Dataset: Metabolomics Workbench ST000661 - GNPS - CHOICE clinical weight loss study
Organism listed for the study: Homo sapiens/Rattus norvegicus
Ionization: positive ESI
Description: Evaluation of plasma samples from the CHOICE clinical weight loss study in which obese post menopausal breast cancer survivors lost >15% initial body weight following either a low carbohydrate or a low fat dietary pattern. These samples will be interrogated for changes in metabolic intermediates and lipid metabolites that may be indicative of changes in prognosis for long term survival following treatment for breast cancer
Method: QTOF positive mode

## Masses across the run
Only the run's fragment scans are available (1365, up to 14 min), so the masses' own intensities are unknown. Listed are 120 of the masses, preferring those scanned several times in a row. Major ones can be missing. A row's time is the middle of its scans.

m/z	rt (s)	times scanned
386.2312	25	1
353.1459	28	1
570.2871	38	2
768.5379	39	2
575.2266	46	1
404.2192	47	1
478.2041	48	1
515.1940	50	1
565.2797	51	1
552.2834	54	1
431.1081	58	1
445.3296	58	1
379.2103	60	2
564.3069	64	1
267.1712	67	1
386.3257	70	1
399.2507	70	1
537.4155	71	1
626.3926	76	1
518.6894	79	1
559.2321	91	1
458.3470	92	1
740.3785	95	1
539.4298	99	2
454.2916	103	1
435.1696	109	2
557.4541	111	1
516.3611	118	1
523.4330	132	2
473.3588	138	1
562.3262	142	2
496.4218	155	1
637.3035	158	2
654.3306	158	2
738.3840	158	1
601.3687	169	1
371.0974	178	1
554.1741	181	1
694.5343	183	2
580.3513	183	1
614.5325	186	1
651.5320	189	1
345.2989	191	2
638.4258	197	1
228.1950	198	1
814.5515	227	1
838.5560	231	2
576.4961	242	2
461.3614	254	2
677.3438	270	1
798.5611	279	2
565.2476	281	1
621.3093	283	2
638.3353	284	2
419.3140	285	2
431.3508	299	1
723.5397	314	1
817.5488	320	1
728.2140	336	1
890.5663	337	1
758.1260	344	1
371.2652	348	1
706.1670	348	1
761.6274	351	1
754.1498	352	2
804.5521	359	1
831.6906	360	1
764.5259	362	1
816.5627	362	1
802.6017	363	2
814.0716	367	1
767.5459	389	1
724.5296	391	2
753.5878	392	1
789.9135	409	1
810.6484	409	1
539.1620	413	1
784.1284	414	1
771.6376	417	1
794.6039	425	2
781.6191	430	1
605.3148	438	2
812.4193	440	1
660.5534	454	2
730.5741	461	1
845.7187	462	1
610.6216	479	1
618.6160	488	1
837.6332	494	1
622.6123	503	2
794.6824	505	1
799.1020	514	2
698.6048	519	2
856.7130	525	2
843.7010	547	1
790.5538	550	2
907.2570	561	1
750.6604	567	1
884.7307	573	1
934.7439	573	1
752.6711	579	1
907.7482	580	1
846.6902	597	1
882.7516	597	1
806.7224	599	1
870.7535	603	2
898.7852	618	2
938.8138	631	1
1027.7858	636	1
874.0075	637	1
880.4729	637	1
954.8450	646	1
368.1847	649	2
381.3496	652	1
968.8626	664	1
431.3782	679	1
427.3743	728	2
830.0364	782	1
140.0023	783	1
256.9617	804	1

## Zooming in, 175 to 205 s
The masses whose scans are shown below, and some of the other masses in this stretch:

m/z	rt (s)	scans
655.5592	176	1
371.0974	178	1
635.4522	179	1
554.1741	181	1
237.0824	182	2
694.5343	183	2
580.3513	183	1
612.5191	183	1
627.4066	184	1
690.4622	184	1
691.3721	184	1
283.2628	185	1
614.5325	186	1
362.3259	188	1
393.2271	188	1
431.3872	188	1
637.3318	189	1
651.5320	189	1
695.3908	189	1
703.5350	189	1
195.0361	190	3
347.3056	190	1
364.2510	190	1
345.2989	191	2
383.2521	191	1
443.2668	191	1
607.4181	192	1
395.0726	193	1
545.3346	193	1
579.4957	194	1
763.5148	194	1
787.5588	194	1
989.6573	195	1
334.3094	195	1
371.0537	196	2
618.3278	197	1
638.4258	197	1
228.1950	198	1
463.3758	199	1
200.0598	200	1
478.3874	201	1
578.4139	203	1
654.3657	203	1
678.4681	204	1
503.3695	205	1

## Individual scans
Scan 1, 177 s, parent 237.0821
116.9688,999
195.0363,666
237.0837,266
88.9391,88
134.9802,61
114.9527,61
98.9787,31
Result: Likely inorganic or metal-containing ion. (p = 0.93)

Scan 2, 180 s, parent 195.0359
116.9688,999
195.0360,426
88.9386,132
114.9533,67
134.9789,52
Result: Likely inorganic or metal-containing ion. (p = 0.80)

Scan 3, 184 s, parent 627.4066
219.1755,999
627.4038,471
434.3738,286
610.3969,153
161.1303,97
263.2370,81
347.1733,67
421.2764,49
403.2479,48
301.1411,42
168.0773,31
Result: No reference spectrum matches. No confident formula.

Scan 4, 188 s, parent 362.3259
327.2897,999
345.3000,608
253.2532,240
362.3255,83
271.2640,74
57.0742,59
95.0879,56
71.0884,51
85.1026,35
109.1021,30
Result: Likely the lipid MG 17:0 (C20H40O4, [M+NH4]+). (p = 0.83).
Peak formulas, by exact mass: 253.2532: C17H33O+; 271.2640: C17H35O2+; 327.2897: C20H39O3+; 345.3000: C20H41O4+; 362.3255: C20H44NO4+ (precursor)

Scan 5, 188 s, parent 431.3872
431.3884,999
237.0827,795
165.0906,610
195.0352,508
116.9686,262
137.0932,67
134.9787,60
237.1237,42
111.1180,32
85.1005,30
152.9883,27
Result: Best ion formula, uncertain: C29H51O2+.

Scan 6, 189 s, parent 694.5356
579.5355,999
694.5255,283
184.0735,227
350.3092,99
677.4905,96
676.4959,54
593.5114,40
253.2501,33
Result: Best ion formula, uncertain: C37H77NO8P+.

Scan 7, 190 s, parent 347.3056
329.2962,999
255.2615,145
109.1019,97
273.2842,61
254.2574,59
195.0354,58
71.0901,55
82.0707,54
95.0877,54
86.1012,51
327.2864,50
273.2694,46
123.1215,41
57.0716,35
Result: Best ion formula, uncertain: C20H41O4+. The selected precursor is its M+2 isotope peak.

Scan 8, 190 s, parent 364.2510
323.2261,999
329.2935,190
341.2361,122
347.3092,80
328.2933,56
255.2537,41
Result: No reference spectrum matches. Tentative formulas, best first: C18H38NO4S+ 0.18.

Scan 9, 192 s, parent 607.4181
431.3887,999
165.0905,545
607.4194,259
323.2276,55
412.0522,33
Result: Ion C35H59O8+, likely [M+H]+ of C35H58O8; structure open. (p = 0.89). Class: Prenol lipids.
Peak formulas, by exact mass: 165.0905: C10H13O2+; 431.3887: C29H51O2+; 607.4194: C35H59O8+ (precursor)

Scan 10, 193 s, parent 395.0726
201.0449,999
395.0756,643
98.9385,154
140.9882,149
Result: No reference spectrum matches. Tentative formulas, best first: C17H19N2O5S2+ 0.30; C20H16ClN4OS+ 0.10.

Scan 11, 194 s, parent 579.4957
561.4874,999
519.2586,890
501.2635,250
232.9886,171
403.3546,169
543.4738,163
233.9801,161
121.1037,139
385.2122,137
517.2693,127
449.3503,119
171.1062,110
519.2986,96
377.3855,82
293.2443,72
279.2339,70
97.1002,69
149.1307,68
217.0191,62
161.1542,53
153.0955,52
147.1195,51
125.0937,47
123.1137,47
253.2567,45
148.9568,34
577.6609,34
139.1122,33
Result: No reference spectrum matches. No confident formula. Losses from the precursor: H2O to 561.4874. By mass alone: 161.1542 C9H21O2+.

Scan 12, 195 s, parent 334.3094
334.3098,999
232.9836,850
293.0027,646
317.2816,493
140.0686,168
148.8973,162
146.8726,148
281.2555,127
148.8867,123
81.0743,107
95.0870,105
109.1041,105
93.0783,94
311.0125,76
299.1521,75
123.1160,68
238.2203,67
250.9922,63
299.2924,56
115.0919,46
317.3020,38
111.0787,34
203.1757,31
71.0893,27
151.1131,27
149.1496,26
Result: The ion is C22H40NO+. A better scan would help confirm this. Some main peaks are unassigned, so the spectrum may be mixed.

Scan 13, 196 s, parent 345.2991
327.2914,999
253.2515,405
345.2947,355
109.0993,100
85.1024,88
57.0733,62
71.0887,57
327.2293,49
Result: Elutes with scan 4, and together they fit one molecule, C20H40O4, as [M+NH4]+ there and [M+H]+ here. A weak lead: MG 17:0, C20H40O4, [M+H]+. A better scan would help confirm this. (p = 0.67).
Peak formulas, by exact mass: 253.2515: C17H33O+; 327.2914: C20H39O3+

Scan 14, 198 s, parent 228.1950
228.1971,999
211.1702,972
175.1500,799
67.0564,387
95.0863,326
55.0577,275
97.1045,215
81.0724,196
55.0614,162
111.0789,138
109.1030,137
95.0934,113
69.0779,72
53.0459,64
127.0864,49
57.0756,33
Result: The ion is C13H26NO2+. A better scan would help confirm this.

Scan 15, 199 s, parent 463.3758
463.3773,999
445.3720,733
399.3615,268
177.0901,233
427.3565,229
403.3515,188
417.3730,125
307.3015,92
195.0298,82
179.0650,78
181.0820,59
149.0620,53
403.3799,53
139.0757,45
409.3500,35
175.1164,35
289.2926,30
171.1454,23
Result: Best ion formula, uncertain: C29H51O4+. Another ion of the same compound would help confirm this.

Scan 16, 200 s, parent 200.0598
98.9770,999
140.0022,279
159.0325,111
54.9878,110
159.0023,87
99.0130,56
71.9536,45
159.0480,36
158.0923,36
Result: Likely calcium adduct ion: CaC7H14NO3+. (p = 0.58)

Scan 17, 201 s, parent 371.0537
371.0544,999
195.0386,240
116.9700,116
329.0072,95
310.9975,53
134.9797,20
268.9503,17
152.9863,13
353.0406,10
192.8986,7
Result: Likely metal adduct ion. (p = 0.78)

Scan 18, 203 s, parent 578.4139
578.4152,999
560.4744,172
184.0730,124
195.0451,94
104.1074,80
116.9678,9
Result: [M+H]+ of LPC 22:1, C30H60NO7P (rule-based lipid annotation).
Peak formulas, by exact mass: 104.1074: C5H14NO+; 184.0730: C5H15NO4P+; 578.4152: C30H61NO7P+ (precursor)

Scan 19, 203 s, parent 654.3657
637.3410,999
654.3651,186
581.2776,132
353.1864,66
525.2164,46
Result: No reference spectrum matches. No confident formula. Losses from the precursor: NH3 to 637.3410.

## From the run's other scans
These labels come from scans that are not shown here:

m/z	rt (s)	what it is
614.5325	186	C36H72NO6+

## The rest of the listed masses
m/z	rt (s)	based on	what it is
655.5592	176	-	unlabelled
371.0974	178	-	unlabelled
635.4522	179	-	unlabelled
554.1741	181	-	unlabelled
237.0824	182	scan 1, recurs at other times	probably an inorganic or metal-containing ion (perhaps background, or a peak's tail)
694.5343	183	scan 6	tentatively C37H77NO8P+
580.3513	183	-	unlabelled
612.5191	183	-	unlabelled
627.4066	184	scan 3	unlabelled
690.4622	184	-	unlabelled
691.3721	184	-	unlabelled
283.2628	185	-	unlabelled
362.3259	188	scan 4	likely MG 17:0, C20H40O4 [M+NH4]+
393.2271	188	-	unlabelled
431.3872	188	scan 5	tentatively C29H51O2+
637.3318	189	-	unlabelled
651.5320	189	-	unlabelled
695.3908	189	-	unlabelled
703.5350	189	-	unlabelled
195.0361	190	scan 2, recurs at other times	probably an inorganic or metal-containing ion (perhaps background, or a peak's tail)
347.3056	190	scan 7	perhaps an isotope peak of C20H41O4+
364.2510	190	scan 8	unlabelled
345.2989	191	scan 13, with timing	probably [M+H]+ of the molecule that gives 362.3259 (likely MG 17:0)
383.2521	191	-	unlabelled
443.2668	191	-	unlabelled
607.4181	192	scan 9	probably C35H58O8 [M+H]+
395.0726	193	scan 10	unlabelled
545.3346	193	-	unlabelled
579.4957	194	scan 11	unlabelled
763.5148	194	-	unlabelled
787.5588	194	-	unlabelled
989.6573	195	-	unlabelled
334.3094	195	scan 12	probably C22H40NO+ (the spectrum may be mixed)
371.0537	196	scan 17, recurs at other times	probably a metal adduct ion (perhaps background, or a peak's tail)
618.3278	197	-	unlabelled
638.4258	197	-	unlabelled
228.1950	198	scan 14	probably C13H26NO2+
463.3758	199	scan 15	tentatively C29H51O4+
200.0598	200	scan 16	probably a calcium adduct ion
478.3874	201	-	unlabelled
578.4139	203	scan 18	LPC 22:1, C30H60NO7P [M+H]+
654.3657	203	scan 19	unlabelled
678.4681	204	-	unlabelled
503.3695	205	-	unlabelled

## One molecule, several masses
- At 188 s, 2 masses probably come from one molecule, likely MG 17:0 (C20H40O4): 362.3259 [M+NH4]+ and 345.2989 [M+H]+.